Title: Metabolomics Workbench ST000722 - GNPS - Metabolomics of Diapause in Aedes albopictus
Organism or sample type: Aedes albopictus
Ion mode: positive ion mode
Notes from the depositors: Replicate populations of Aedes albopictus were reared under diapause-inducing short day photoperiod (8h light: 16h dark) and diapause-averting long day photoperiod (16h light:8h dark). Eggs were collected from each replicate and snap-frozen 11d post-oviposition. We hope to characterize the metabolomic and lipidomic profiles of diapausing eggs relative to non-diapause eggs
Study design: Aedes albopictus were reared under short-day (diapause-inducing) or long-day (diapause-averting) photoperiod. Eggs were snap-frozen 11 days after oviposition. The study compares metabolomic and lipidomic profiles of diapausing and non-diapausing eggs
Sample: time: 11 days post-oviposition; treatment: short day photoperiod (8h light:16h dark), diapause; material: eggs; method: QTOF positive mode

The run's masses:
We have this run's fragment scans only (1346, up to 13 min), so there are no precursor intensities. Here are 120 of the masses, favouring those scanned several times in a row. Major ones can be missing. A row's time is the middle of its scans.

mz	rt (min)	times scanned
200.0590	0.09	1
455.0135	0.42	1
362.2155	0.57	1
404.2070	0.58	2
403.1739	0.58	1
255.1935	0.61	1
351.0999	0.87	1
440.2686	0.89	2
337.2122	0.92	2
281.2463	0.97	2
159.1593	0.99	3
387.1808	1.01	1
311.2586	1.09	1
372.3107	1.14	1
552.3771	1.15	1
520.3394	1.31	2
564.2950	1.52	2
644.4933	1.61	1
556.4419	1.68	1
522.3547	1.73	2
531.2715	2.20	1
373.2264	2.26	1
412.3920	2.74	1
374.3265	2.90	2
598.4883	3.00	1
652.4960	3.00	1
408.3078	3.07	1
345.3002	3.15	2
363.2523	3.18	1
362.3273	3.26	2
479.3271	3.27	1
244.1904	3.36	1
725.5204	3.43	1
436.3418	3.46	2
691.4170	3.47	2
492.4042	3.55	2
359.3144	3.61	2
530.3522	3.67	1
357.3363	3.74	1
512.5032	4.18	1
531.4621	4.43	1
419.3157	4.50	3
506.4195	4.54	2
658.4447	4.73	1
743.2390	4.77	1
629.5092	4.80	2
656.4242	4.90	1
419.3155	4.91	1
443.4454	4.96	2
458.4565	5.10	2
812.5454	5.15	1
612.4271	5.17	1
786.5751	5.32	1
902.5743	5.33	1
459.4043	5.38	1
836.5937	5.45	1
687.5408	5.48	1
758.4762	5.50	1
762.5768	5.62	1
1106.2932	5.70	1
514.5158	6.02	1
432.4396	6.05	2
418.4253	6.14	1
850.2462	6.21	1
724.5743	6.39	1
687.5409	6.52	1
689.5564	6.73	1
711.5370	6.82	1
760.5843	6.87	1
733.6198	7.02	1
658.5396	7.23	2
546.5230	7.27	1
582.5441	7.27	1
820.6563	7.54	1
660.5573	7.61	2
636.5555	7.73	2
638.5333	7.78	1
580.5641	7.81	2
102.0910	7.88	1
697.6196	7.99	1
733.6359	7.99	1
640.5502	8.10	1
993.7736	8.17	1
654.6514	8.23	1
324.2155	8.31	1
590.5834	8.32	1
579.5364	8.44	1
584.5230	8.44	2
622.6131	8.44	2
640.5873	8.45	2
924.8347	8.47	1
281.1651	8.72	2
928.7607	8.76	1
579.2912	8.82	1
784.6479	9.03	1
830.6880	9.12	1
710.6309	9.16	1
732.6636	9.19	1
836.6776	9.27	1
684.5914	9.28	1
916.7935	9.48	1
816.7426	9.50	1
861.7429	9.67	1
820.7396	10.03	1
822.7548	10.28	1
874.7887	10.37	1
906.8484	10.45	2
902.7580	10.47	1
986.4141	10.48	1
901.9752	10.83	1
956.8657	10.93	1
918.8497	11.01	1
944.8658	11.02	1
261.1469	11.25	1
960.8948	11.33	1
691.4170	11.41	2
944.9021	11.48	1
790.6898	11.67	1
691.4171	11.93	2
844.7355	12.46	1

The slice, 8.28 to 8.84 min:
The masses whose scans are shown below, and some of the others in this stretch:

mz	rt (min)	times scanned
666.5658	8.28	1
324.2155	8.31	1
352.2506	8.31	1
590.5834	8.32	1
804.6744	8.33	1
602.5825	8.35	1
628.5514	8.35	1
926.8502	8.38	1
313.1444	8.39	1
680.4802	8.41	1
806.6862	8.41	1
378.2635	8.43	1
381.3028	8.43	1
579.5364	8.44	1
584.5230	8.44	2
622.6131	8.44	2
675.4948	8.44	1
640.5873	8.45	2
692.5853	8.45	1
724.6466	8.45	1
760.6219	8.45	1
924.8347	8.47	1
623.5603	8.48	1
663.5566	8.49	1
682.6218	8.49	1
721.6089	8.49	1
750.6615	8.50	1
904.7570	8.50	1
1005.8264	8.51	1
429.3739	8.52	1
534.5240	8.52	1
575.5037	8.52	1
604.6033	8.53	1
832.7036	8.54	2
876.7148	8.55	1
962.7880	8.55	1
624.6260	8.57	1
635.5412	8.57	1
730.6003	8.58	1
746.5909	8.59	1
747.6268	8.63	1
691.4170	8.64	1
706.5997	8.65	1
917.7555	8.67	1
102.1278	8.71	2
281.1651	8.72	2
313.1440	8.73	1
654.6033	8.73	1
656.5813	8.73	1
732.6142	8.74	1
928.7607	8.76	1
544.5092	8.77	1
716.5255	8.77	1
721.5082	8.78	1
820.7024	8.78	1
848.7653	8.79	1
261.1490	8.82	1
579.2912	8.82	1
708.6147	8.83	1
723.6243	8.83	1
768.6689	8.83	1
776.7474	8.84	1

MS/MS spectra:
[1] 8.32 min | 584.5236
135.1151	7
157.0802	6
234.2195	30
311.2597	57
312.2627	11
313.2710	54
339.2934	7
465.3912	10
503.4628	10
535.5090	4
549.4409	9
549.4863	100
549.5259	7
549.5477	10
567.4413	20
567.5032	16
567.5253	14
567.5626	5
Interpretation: Ion formula C35H70NO5+; adduct and structure open. Class: Glycerolipids.
Fragment ions:
  549.4863 = C35H65O4+ (H2O + NH3 lost)
  503.4628 = C30H63O5+ (C5H7N lost)
  313.2710 = C19H37O3+
  311.2597 = C22H33N+•
  234.2195 = C16H28N+

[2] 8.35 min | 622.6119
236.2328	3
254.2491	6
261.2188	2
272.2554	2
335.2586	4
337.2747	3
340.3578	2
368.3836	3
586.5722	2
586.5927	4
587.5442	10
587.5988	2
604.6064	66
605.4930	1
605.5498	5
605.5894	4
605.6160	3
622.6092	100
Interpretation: Ion formula C40H80NO3+; adduct and structure open. A better scan would help confirm this.

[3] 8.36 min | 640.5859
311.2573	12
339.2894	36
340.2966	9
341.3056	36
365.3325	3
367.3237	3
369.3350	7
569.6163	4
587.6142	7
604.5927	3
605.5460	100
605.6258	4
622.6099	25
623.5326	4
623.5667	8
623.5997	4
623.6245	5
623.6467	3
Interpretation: [M+NH4]+ of DG 18:0_18:1, C39H74O5 (rule-based lipid annotation).
Fragment ions:
  605.5460 = C39H73O4+ (H2O + NH3 lost)
  369.3350 = C23H45O3+
  341.3056 = C21H41O3+
  339.2894 = C21H39O3+
  311.2573 = C19H35O3+

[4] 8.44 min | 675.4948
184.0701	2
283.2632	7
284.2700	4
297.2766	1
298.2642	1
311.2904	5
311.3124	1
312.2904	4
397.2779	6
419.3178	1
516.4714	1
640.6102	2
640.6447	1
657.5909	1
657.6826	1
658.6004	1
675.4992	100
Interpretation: Ion formula C39H72KO6+; adduct and structure open. This ion alone may not settle the call.

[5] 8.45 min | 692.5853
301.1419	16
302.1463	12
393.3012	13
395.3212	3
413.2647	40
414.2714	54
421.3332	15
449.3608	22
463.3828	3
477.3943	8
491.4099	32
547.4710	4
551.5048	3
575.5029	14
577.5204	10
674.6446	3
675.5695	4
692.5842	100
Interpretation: Lipid: TG 39:3 (C42H74O6, [M+NH4]+). Only the total of carbons and double bonds is known.
Fragment ions:
  692.5842 = precursor
  575.5029 = C37H67O4+
  551.5048 = C35H67O4+
  547.4710 = C35H63O4+
  491.4099 = C31H55O4+
  477.3943 = C30H53O4+
  449.3608 = C28H49O4+
  421.3332 = C26H45O4+
  393.3012 = C24H41O4+
  301.1419 = C18H21O4+

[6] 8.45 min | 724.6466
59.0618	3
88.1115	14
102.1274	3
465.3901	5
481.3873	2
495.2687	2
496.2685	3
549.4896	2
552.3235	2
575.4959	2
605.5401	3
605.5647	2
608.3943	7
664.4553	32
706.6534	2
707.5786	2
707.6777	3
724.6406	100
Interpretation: Low-mass fragments fit 102.1274 C6H16N+, 88.1115 C5H14N+.

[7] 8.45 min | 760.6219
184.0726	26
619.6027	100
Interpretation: Ion formula C43H87NO7P+; adduct and structure open.
Fragment ions:
  619.6027 = C41H79O3+
  184.0726 = C5H15NO4P+

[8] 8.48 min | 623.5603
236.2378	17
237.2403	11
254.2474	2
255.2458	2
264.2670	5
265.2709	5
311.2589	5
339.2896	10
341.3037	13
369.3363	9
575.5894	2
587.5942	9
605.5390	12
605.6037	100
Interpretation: Appears at about the same time as scan 3, and together they fit one molecule, C39H74O5, as [M+NH4]+ there and [M+H]+ here. The ion is then C39H75O5+.

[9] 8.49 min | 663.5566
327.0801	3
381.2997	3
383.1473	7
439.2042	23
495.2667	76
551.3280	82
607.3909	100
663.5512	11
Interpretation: Tentative composition C41H75O6+. This ion alone may not settle the call. Much of the strong signal is not assigned to this ion.

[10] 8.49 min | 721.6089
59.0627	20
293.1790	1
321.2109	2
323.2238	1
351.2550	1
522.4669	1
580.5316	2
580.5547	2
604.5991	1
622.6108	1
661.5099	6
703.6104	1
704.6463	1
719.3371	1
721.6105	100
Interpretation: Tentative composition C43H81N2O6+. This ion alone may not settle the call.

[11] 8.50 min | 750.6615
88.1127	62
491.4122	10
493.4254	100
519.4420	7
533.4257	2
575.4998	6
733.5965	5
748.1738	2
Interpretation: Ion formula C46H88NO6+; adduct and structure open. Class: Glycerolipids.
Fragment ions:
  575.4998 = C37H67O4+
  519.4420 = C33H59O4+
  493.4254 = C31H57O4+

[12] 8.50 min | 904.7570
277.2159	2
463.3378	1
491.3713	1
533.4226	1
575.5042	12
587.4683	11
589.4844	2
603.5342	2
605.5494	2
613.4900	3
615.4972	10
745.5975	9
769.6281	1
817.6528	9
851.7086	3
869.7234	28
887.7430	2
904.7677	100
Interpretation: Likely formula C55H98O8 ([M+NH4]+, ion C55H102NO8+). Class: Glycerolipids. A better scan would help confirm this.
Fragment ions:
  904.7677 = precursor
  869.7234 = C55H97O7+ (H2O + NH3 lost)
  851.7086 = C55H95O6+ (2 H2O + NH3 lost)
  817.6528 = C50H89O8+ (C5H13N lost)
  745.5975 = C46H81O7+
  615.4972 = C39H67O5+
  605.5494 = C39H73O4+
  603.5342 = C39H71O4+
  589.4844 = C37H65O5+
  587.4683 = C37H63O5+
  575.5042 = C37H67O4+
  533.4226 = C33H57O5+
  491.3713 = C30H51O5+
  277.2159 = C18H29O2+

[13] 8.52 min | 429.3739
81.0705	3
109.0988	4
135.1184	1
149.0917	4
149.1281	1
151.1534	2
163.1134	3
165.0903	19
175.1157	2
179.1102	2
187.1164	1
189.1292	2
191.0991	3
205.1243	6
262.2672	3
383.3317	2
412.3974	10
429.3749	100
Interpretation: Tentative composition C29H49O2+.

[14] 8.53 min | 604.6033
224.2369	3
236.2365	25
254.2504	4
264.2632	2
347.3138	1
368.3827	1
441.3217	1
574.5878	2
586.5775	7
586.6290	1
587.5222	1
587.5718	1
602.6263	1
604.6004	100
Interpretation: Tentatively the lipid Cer 40:1;O2 (C40H79NO3, [M+H-H2O]+).
Fragment ions:
  604.6004 = precursor
  574.5878 = C39H76NO+ (CH2O lost)
  236.2365 = C16H30N+
  224.2369 = C15H30N+

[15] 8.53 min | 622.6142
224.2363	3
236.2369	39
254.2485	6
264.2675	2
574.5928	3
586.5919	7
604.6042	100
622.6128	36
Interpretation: Tentatively the lipid Cer 40:1;O2 (C40H79NO3, [M+H]+).
Fragment ions:
  622.6128 = precursor
  604.6042 = C40H78NO2+ (H2O lost)
  586.5919 = C40H76NO+ (2 H2O lost)
  254.2485 = C16H32NO+
  236.2369 = C16H30N+

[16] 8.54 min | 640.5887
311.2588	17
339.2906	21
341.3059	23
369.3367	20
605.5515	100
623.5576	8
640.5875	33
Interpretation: Ion formula C39H78NO5+; adduct and structure open.
Fragment ions:
  640.5875 = precursor
  623.5576 = C39H75O5+ (NH3 lost)
  605.5515 = C39H73O4+ (H2O + NH3 lost)
  369.3367 = C23H45O3+
  341.3059 = C21H41O3+
  311.2588 = C19H35O3+

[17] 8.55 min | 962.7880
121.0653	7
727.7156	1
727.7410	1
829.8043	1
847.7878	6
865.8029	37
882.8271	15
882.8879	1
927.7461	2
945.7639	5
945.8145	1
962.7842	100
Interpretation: Precursor loses NH3 to 945.7639. Low-mass fragments fit 121.0653 C8H9O+.

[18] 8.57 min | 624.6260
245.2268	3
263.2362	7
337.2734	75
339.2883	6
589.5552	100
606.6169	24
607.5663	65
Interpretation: Tentatively the lipid Cer 40:0;O2 (C40H81NO3, [M+H]+). Much of the strong signal is not assigned to this ion.

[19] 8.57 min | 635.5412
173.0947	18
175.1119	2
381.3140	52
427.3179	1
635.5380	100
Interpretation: Formula candidates: C43H71O3+ 0.50. If right, neutral C43H70O3, [M+H]+. If C43H71O3+: fragments: 381.3140 C27H41O+, 175.1119 C12H15O+, 173.0947 C12H13O+.

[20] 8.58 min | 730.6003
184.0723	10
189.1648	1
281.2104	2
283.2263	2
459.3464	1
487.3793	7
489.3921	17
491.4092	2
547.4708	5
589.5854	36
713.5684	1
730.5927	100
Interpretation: Formula only (level 4): ion C45H80NO6+; adduct uncertain.
Fragment ions:
  730.5927 = precursor
  547.4708 = C35H63O4+
  491.4092 = C31H55O4+
  489.3921 = C31H53O4+
  487.3793 = C31H51O4+
  283.2263 = C17H31O3+
  281.2104 = C17H29O3+

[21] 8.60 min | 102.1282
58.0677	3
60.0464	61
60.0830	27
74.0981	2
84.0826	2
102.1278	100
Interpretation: Tentative composition C6H16N+.

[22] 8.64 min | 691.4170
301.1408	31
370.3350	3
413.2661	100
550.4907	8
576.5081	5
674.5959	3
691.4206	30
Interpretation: Tentative composition C40H60NaO8+.

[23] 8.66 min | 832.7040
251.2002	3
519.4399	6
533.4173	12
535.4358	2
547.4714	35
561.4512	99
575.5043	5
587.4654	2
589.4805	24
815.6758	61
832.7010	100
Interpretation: Tentative composition C51H94NO7+.
Fragment ions:
  832.7010 = precursor
  815.6758 = C51H91O7+ (NH3 lost)
  589.4805 = C37H65O5+
  575.5043 = C37H67O4+
  561.4512 = C35H61O5+
  547.4714 = C35H63O4+
  533.4173 = C33H57O5+
  519.4399 = C33H59O4+

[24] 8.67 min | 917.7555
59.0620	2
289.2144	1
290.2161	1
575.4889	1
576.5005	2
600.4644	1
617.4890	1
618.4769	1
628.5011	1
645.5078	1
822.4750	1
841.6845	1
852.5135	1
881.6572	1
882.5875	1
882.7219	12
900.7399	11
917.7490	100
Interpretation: Tentative composition C55H101N2O8+. This ion alone may not settle the call.
Fragment ions:
  917.7490 = precursor
  882.7219 = C55H96NO7+ (H2O + NH3 lost)
  841.6845 = C53H93O7+ (C2H8N2O lost)
  617.4890 = C37H65N2O5+
  600.4644 = C37H62NO5+
  576.5005 = C36H66NO4+
  575.4889 = C33H67O7+
  289.2144 = C19H29O2+

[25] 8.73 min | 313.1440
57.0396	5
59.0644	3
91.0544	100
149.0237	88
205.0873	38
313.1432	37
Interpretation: Likely Benzyl butyl phthalate, CCCCOC(=O)c1ccccc1C(=O)OCc1ccccc1 or a close isomer (C19H20O4, [M+H]+). Class: Benzene and substituted derivatives.
Fragment ions:
  313.1432 = precursor
  149.0237 = C8H5O3+
  91.0544 = C7H7+
Possible structures for C19H20O4 [M+H]+ (probability):
  Benzyl butyl phthalate, CCCCOC(=O)c1ccccc1C(=O)OCc1ccccc1, p=45%
  other, p=55%

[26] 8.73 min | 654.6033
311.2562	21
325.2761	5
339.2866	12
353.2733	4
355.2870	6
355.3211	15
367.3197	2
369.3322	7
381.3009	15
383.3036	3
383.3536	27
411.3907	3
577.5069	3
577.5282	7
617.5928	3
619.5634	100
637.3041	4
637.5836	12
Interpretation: Lipid: DG 37:1 (C40H76O5, [M+NH4]+).
Fragment ions:
  619.5634 = C40H75O4+ (H2O + NH3 lost)
  383.3536 = C24H47O3+
  355.3211 = C22H43O3+
  339.2866 = C21H39O3+
  311.2562 = C19H35O3+

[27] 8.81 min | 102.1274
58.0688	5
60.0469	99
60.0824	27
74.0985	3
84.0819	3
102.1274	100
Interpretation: Tentative composition C6H16N+. May be an in-source fragment.

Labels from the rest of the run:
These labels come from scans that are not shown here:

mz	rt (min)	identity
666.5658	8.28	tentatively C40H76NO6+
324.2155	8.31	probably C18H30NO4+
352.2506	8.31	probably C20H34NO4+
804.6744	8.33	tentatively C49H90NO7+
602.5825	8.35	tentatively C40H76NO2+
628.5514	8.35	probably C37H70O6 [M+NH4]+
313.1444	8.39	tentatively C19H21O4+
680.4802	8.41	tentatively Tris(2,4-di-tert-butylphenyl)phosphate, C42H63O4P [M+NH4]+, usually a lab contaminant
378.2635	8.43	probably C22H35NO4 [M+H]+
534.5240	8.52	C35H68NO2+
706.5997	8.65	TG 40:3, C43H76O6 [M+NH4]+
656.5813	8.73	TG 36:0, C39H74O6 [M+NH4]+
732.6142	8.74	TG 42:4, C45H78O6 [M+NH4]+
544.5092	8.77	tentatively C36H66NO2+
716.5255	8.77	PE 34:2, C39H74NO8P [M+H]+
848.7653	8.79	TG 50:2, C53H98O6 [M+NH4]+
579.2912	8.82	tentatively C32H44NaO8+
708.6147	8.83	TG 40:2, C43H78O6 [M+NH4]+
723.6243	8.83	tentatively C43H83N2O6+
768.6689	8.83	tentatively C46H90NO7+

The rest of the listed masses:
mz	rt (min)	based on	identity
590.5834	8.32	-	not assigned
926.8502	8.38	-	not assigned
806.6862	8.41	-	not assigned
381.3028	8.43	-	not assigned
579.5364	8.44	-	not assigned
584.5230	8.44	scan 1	C35H70NO5+
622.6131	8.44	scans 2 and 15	tentatively Cer 40:1;O2, C40H79NO3 [M+H]+
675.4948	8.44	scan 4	probably C39H72KO6+
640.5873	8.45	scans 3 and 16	DG 18:0_18:1, C39H74O5 [M+NH4]+
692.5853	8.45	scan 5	TG 39:3, C42H74O6 [M+NH4]+
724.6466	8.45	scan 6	not assigned
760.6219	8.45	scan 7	C43H87NO7P+
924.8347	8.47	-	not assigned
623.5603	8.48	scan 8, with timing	probably [M+H]+ of the molecule that gives 640.5873 (DG 18:0_18:1)
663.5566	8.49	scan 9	tentatively C41H75O6+ (the spectrum may be mixed)
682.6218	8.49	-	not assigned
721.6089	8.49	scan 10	tentatively C43H81N2O6+
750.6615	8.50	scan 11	C46H88NO6+
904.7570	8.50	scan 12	probably C55H98O8 [M+NH4]+
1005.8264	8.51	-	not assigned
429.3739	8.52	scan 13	tentatively C29H49O2+
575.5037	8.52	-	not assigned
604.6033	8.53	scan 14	tentatively Cer 40:1;O2, C40H79NO3 [M+H-H2O]+
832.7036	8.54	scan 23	tentatively C51H94NO7+
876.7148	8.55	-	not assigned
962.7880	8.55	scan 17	not assigned
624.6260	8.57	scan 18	tentatively Cer 40:0;O2, C40H81NO3 [M+H]+ (the spectrum may be mixed)
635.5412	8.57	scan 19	not assigned
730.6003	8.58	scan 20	C45H80NO6+
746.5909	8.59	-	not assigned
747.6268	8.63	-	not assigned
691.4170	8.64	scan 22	tentatively C40H60NaO8+
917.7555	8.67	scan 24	tentatively C55H101N2O8+
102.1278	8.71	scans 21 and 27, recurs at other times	tentatively C6H16N+ (perhaps background, or a peak's tail)
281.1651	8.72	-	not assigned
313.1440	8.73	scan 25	likely Benzyl butyl phthalate or an isomer, C19H20O4 [M+H]+, usually a lab contaminant
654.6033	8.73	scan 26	DG 37:1, C40H76O5 [M+NH4]+
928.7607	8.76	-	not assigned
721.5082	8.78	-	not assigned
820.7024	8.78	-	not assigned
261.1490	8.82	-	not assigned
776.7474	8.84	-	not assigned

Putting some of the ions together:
- At 8.45 min, 2 masses probably come from one molecule, DG 18:0_18:1 (C39H74O5): 640.5873 [M+NH4]+ and 623.5603 [M+H]+.